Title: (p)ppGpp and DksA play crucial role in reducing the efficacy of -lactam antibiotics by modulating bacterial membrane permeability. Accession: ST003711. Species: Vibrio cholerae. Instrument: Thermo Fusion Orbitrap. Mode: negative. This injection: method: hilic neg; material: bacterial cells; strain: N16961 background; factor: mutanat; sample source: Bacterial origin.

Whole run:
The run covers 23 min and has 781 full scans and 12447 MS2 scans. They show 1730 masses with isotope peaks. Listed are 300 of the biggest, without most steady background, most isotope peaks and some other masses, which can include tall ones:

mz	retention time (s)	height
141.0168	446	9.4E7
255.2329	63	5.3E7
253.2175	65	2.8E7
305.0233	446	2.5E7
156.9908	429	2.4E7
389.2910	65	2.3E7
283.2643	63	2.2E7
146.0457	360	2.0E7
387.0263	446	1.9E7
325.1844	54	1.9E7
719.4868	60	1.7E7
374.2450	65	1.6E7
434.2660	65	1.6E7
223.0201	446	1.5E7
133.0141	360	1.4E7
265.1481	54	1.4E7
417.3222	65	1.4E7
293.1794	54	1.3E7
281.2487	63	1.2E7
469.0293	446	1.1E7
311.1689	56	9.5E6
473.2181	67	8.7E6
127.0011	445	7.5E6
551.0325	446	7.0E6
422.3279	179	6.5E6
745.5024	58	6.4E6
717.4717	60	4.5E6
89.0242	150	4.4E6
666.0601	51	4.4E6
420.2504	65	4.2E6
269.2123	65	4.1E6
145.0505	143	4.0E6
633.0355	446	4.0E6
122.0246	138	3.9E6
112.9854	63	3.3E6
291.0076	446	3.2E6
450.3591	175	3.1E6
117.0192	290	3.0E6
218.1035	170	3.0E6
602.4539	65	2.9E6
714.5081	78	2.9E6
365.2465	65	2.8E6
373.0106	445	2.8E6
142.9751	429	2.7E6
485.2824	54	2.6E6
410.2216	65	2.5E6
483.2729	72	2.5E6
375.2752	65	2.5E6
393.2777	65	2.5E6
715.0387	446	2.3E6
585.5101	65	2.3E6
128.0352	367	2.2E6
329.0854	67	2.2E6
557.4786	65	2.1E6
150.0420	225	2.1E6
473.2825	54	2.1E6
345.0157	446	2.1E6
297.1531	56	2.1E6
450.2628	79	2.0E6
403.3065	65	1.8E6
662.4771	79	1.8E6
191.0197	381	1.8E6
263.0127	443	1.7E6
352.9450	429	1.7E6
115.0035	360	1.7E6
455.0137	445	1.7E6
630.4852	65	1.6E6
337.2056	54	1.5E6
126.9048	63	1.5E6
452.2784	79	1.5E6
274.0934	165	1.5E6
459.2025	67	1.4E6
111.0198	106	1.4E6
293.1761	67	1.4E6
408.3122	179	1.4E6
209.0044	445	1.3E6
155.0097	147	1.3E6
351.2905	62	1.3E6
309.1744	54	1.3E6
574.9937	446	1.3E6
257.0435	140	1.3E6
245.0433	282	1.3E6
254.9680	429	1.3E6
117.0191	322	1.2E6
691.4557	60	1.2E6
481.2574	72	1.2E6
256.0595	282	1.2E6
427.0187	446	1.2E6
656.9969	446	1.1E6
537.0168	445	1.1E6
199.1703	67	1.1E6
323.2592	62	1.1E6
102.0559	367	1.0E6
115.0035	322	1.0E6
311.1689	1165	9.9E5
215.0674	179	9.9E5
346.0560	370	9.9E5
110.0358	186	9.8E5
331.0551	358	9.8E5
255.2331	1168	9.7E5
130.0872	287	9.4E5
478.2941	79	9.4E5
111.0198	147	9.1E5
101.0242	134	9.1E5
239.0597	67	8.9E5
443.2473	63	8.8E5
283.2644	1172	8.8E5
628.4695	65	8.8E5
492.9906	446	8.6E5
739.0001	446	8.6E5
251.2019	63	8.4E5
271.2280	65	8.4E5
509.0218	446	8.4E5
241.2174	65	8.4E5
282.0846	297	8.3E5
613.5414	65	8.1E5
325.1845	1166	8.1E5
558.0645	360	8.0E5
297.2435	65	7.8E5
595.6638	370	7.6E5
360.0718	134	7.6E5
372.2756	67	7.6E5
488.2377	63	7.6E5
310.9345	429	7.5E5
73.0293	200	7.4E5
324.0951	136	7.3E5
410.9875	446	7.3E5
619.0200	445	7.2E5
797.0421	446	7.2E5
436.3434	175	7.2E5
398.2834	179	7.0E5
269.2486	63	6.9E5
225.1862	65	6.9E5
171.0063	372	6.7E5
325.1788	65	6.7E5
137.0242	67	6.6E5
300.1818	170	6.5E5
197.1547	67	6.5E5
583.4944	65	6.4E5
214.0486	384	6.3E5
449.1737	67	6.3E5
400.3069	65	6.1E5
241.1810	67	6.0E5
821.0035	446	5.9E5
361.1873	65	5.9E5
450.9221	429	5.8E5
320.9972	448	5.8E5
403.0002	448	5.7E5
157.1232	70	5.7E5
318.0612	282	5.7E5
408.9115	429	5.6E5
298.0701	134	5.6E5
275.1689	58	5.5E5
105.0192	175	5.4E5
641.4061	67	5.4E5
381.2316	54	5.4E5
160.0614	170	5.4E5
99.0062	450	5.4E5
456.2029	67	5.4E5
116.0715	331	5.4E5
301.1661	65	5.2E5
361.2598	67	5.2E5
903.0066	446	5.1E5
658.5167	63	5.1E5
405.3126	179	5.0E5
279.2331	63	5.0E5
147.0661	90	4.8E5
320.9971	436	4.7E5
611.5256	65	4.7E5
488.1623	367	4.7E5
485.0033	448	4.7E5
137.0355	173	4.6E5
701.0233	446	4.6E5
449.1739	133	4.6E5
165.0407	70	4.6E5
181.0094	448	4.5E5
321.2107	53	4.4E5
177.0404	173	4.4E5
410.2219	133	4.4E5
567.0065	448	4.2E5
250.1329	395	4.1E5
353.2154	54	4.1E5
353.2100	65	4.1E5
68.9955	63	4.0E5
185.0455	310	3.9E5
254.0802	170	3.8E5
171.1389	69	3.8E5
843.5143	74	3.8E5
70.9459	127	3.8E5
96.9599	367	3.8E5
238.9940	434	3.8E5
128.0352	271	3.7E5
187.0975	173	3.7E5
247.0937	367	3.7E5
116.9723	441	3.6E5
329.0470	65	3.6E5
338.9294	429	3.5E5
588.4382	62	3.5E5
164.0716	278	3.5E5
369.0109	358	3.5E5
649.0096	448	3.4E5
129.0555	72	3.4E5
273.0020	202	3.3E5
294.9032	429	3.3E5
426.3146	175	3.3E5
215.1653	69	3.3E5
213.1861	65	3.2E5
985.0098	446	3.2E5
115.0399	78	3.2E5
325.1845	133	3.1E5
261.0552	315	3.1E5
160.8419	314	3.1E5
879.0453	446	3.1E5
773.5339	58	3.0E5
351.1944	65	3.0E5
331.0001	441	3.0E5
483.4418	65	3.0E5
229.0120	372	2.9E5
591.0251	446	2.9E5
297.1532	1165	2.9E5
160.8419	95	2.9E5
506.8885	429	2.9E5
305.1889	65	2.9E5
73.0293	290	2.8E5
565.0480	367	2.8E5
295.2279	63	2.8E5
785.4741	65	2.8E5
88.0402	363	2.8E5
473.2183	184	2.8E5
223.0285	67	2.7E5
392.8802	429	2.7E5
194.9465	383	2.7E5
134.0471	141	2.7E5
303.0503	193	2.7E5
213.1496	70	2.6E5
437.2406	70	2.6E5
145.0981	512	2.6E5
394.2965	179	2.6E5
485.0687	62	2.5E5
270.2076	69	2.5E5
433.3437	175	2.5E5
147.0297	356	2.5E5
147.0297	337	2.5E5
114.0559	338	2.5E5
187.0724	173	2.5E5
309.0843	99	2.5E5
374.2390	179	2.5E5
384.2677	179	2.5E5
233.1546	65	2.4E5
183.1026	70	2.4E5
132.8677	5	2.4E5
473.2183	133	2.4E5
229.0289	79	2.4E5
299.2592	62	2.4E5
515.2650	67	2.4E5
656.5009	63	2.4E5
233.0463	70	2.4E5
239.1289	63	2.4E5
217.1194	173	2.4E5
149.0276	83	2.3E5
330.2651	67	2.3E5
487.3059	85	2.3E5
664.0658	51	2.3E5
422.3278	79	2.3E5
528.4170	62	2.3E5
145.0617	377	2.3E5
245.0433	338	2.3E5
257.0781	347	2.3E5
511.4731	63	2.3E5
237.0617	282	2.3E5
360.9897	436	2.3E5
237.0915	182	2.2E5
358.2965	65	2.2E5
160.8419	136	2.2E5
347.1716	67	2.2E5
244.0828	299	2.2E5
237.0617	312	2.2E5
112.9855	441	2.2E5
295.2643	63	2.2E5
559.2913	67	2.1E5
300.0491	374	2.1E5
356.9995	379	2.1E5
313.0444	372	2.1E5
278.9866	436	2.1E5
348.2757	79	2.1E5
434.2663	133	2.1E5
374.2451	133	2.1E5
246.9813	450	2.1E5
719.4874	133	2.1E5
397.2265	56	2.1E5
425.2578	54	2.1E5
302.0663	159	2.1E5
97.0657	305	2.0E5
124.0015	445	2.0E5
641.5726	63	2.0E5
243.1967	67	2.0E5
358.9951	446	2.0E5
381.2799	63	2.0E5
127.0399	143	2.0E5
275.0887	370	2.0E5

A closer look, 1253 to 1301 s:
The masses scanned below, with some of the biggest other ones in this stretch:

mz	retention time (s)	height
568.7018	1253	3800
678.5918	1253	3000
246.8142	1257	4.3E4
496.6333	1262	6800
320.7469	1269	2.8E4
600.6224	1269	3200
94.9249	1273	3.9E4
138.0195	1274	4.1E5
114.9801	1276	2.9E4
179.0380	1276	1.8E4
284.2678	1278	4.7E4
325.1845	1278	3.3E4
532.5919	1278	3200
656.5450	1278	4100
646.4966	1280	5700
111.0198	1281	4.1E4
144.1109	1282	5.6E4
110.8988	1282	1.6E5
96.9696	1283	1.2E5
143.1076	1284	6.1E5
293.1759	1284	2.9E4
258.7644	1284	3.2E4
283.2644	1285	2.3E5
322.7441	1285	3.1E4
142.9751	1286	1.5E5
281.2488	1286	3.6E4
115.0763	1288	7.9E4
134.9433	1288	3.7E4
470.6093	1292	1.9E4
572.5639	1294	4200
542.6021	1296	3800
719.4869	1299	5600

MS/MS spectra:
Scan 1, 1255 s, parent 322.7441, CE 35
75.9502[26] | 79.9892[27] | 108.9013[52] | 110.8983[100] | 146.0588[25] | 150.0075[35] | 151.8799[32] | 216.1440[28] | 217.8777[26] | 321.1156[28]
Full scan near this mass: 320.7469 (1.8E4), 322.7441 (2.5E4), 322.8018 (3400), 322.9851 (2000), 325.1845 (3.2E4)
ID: Reads as inorganic or metal-containing ion. This scan alone may not settle the call. (p = 0.78)

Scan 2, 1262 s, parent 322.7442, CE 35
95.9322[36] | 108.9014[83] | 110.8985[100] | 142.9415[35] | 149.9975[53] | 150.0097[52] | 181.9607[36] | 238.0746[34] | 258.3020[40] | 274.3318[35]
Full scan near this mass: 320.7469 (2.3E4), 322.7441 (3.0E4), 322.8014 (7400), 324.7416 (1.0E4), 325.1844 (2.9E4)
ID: Reads as inorganic or metal-containing ion. This scan alone may not settle the call. (p = 0.78)

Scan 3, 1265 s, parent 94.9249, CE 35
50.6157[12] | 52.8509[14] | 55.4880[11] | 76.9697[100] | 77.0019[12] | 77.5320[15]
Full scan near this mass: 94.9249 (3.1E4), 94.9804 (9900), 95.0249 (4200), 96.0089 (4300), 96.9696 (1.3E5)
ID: Reads as inorganic or metal-containing ion. This scan alone may not settle the call. (p = 0.78)

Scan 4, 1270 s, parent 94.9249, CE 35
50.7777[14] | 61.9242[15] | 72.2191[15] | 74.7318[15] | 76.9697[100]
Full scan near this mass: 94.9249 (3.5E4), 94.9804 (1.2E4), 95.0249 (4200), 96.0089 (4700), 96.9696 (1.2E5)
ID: Reads as inorganic or metal-containing ion. This scan alone may not settle the call. (p = 0.78)

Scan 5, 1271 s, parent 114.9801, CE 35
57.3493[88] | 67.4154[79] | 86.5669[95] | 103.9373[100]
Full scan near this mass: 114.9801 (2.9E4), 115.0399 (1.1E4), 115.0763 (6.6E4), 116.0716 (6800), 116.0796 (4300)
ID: Best ion formula, uncertain: CH4ClO4-. Another ion of the same compound would help confirm this. Much of the strong signal is not assigned to this ion. The spectrum may be mixed.

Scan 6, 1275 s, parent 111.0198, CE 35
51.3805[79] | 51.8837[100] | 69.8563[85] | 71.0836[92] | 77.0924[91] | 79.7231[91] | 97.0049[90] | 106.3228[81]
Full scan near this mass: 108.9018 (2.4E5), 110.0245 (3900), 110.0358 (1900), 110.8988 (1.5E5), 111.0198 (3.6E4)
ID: Ion formula C4H3N2O2-; adduct and structure open. This scan alone may not settle the call. Much of the strong signal is not assigned to this ion. The spectrum may be mixed.

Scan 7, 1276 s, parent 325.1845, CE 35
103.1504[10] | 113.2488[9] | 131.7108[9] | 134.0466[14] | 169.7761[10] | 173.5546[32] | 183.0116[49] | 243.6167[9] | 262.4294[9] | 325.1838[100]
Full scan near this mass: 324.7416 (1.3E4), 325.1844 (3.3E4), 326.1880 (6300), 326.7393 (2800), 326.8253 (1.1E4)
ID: Ion formula C18H29O3S-; adduct and structure open. This scan alone may not settle the call.

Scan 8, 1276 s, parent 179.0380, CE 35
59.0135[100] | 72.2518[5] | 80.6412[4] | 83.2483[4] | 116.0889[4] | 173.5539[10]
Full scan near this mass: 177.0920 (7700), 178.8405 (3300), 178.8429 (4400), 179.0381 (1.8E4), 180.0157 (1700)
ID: C6H11O4S-; most likely C6H12O4S as [M-H]-. No structure assigned. This scan alone may not settle the call. (p = 0.83).
Annotated peaks: 59.0135 C2H3O2-

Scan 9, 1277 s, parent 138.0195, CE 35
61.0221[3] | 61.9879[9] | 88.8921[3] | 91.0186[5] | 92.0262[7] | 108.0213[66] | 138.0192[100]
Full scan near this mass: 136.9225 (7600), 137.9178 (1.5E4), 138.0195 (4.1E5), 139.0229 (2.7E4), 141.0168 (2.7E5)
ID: Ion formula C6H4NO3-; adduct and structure open.

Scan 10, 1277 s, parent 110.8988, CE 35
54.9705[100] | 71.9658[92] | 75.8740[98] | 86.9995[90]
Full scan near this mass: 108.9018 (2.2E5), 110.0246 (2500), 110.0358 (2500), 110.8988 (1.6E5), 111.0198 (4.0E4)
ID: Reads as inorganic or metal-containing ion. (p = 0.65)

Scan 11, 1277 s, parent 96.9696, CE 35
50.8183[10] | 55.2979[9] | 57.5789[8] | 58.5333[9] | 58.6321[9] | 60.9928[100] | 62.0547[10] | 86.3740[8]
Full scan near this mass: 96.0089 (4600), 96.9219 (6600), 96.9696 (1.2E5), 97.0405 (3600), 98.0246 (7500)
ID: Best ion formula, uncertain: CH2ClO3-. This scan alone may not settle the call. (p = 0.88).
Possible structures (probability): Carbonic acid, O=C(O)O as [M+Cl]-: 0.20 | chloromethanetriol, OC(O)(O)Cl as [M-H]-: 0.04 | something else: 0.76
Annotated peaks: 60.9928 CHO3- (HCl lost)

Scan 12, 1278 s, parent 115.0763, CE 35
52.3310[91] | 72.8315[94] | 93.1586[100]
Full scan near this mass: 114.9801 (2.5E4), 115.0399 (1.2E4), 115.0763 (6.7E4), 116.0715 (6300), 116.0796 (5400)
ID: Ion formula C6H11O2-; adduct and structure open. This scan alone may not settle the call. Much of the strong signal is not assigned to this ion.

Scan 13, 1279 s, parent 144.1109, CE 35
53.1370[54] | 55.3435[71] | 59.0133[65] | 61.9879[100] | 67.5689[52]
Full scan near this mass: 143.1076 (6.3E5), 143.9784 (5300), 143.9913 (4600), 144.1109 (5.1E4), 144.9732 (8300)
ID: Best ion formula, uncertain: C8H15O2-. What was isolated is the M+1 isotope of that ion.

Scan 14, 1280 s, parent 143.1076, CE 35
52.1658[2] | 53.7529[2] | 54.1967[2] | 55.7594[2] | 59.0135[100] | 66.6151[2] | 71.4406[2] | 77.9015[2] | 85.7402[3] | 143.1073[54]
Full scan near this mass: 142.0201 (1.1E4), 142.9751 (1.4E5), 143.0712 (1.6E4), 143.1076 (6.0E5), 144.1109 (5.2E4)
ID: C8H15O2-; most likely C8H16O2 as [M-H]-. No structure assigned. This scan alone may not settle the call. (p = 0.76).
Possible structures for C8H16O2 [M-H]- (probability): Hexyl acetate, CCCCCCOC(C)=O: 0.22 | something else: 0.78
Annotated peaks: 59.0135 C2H3O2- (C6H12 lost) | 143.1073 C8H15O2- precursor

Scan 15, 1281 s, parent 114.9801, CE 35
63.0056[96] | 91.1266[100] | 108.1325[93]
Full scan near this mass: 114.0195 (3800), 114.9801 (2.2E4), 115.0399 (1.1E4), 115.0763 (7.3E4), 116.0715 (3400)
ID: Best ion formula, uncertain: CH4ClO4-. Another ion of the same compound would help confirm this. Much of the strong signal is not assigned to this ion. The spectrum may be mixed.

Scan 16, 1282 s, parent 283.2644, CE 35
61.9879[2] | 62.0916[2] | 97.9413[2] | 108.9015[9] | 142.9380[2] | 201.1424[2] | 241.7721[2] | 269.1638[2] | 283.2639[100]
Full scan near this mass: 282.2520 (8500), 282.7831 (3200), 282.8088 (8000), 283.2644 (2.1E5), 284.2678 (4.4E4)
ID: Best ion formula, uncertain: C18H35O2-.

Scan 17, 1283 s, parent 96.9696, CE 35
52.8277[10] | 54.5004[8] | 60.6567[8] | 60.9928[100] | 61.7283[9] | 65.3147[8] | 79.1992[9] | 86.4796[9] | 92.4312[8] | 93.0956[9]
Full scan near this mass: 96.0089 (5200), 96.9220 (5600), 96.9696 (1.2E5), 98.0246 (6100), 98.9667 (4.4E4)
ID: Best ion formula, uncertain: CH2ClO3-. This scan alone may not settle the call. (p = 0.88).
Possible structures (probability): Carbonic acid, O=C(O)O as [M+Cl]-: 0.20 | chloromethanetriol, OC(O)(O)Cl as [M-H]-: 0.09 | something else: 0.71
Annotated peaks: 60.9928 CHO3- (HCl lost)

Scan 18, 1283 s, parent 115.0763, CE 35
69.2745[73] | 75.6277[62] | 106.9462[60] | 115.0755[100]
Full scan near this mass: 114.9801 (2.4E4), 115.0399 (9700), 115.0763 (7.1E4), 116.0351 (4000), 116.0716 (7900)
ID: Ion formula C6H11O2-; adduct and structure open. This scan alone may not settle the call. Much of the strong signal is not assigned to this ion.

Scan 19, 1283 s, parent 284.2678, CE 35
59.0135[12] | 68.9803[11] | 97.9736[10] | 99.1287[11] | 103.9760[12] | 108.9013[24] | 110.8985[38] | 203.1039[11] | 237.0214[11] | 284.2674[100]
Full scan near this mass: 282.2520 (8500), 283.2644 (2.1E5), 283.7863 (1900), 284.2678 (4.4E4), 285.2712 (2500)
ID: Best ion formula, uncertain: C18H35O2-. What was isolated is the M+1 isotope of that ion.

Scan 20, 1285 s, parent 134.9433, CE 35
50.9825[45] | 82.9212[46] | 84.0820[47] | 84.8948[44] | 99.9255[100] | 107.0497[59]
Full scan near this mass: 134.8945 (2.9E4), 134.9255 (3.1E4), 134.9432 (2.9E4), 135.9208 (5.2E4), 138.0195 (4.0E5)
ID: Reads as inorganic or metal-containing ion. (p = 0.65) The spectrum may be mixed.

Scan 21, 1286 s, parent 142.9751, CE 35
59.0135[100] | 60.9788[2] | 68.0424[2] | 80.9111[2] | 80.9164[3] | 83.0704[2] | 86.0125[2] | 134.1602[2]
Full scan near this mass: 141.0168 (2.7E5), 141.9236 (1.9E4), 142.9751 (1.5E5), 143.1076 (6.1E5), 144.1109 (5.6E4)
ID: Best ion formula, uncertain: C2H4ClO5-. Another ion of the same compound would help confirm this. (p = 0.70) The spectrum may be mixed.

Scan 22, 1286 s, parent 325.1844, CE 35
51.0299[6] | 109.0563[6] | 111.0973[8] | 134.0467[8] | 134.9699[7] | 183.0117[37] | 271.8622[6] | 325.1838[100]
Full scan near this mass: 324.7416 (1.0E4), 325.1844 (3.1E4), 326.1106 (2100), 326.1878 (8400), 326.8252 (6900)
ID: Best ion formula, uncertain: C18H29O3S-. This scan alone may not settle the call.

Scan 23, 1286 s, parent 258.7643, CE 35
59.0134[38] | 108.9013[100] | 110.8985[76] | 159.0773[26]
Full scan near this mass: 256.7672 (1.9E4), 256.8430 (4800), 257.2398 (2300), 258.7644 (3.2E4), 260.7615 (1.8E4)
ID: Reads as inorganic or metal-containing ion. This scan alone may not settle the call. (p = 0.78)

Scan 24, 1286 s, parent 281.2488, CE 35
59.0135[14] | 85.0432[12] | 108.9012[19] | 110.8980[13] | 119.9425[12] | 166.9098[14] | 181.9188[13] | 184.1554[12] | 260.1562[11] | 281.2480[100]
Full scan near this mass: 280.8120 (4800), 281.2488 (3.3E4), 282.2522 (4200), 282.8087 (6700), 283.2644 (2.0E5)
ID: Best ion formula, uncertain: C18H33O2-. This scan alone may not settle the call.

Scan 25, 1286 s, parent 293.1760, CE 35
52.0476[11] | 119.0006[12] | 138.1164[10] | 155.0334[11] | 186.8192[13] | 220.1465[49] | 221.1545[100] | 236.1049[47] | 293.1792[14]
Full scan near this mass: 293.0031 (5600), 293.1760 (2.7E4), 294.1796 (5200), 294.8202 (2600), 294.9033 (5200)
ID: Formula candidates: C17H25O4- 0.86. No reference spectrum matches.

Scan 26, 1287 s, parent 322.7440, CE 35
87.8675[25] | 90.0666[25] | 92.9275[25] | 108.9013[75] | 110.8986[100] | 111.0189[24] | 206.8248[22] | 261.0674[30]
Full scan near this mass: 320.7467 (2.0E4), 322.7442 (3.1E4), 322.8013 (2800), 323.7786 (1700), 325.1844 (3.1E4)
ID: Reads as inorganic or metal-containing ion. (p = 0.65)

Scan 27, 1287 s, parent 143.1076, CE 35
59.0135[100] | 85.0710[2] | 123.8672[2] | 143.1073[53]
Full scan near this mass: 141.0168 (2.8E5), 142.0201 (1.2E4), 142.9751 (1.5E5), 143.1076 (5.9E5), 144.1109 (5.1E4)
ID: C8H15O2-; most likely C8H16O2 as [M-H]-. No structure assigned. (p = 0.76).
Possible structures for C8H16O2 [M-H]- (probability): Hexyl acetate, CCCCCCOC(C)=O: 0.25 | something else: 0.75
Annotated peaks: 59.0135 C2H3O2- (C6H12 lost) | 143.1073 C8H15O2- precursor

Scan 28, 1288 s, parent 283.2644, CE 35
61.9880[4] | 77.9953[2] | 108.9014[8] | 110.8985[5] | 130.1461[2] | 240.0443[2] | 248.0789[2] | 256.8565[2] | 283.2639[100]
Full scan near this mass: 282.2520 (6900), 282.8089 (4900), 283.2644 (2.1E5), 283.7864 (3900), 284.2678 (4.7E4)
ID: Best ion formula, uncertain: C18H35O2-.

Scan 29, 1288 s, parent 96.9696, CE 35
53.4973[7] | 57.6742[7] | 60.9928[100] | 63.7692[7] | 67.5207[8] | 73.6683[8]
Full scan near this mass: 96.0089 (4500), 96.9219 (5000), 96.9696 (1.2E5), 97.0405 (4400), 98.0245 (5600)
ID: Best ion formula, uncertain: CH2ClO3-. This scan alone may not settle the call. (p = 0.88).
Possible structures (probability): Carbonic acid, O=C(O)O as [M+Cl]-: 0.20 | chloromethanetriol, OC(O)(O)Cl as [M-H]-: 0.08 | something else: 0.72
Annotated peaks: 60.9928 CHO3- (HCl lost)

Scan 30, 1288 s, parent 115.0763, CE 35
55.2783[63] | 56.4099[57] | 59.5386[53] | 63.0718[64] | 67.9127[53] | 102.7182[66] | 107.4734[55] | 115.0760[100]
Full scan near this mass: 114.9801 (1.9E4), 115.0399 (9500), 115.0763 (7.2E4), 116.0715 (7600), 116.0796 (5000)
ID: Best ion formula, uncertain: C6H11O2-. This scan alone may not settle the call. Much of the strong signal is not assigned to this ion.

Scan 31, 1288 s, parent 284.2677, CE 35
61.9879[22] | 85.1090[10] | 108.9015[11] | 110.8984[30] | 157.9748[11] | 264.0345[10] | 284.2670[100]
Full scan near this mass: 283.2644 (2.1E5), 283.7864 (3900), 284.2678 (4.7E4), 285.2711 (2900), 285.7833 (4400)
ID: Best ion formula, uncertain: C18H35O2-. What was isolated is the M+1 isotope of that ion.

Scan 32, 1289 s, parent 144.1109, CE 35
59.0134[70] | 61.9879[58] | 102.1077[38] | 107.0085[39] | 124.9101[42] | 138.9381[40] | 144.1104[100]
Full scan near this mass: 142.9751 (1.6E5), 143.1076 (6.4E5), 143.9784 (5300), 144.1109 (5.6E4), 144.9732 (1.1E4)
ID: Best ion formula, uncertain: C8H15O2-. What was isolated is the M+1 isotope of that ion.

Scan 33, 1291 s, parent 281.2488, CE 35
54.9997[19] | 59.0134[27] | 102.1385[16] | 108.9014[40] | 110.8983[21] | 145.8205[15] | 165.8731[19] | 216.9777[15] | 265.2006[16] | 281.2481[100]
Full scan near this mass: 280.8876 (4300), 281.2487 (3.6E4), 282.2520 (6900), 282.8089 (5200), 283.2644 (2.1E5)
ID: Best ion formula, uncertain: C18H33O2-. This scan alone may not settle the call. Much of the strong signal is not assigned to this ion.

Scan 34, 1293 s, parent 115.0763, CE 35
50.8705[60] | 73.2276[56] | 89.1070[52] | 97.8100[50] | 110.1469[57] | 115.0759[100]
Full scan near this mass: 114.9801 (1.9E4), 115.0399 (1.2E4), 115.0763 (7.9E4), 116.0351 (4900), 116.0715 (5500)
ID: Best ion formula, uncertain: C6H11O2-. This scan alone may not settle the call. Much of the strong signal is not assigned to this ion.

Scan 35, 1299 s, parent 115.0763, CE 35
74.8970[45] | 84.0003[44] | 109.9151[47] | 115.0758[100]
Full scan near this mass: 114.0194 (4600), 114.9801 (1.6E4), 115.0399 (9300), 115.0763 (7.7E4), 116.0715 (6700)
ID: Best ion formula, uncertain: C6H11O2-. This scan alone may not settle the call. Much of the strong signal is not assigned to this ion.

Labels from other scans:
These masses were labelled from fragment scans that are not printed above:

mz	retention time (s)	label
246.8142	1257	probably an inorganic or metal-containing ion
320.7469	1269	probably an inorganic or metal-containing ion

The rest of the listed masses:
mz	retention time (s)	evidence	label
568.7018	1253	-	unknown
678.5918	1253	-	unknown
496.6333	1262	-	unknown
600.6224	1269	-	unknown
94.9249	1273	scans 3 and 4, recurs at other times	probably an inorganic or metal-containing ion (perhaps background, or a peak's tail)
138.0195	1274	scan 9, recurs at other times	probably C6H4NO3- (perhaps background, or a peak's tail)
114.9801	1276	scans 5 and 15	tentatively CH4ClO4- (the spectrum may be mixed)
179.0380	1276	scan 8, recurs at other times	probably C6H12O4S [M-H]- (perhaps background, or a peak's tail)
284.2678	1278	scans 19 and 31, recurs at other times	perhaps an isotope peak of C18H35O2- (perhaps background, or a peak's tail)
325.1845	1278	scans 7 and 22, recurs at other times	probably C18H29O3S- (perhaps background, or a peak's tail)
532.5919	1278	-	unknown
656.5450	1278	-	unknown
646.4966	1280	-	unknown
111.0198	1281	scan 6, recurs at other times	probably C4H3N2O2- (the spectrum may be mixed) (perhaps background, or a peak's tail)
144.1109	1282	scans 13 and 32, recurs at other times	perhaps an isotope peak of C8H15O2- (perhaps background, or a peak's tail)
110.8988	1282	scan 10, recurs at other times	probably an inorganic or metal-containing ion (perhaps background, or a peak's tail)
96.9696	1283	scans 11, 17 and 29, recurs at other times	tentatively CH2ClO3- (perhaps background, or a peak's tail)
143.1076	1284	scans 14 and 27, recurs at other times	probably C8H16O2 [M-H]- (perhaps background, or a peak's tail)
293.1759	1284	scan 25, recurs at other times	unknown (perhaps background, or a peak's tail)
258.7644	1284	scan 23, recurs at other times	probably an inorganic or metal-containing ion (perhaps background, or a peak's tail)
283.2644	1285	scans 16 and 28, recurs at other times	tentatively C18H35O2- (perhaps background, or a peak's tail)
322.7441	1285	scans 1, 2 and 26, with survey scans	probably an isotope peak of 320.7469
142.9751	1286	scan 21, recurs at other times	tentatively C2H4ClO5- (the spectrum may be mixed) (perhaps background, or a peak's tail)
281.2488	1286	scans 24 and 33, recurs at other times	tentatively C18H33O2- (perhaps background, or a peak's tail)
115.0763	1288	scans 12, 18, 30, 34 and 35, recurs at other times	probably C6H11O2- (the spectrum may be mixed) (perhaps background, or a peak's tail)
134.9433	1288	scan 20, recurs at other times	probably an inorganic or metal-containing ion (perhaps background, or a peak's tail)
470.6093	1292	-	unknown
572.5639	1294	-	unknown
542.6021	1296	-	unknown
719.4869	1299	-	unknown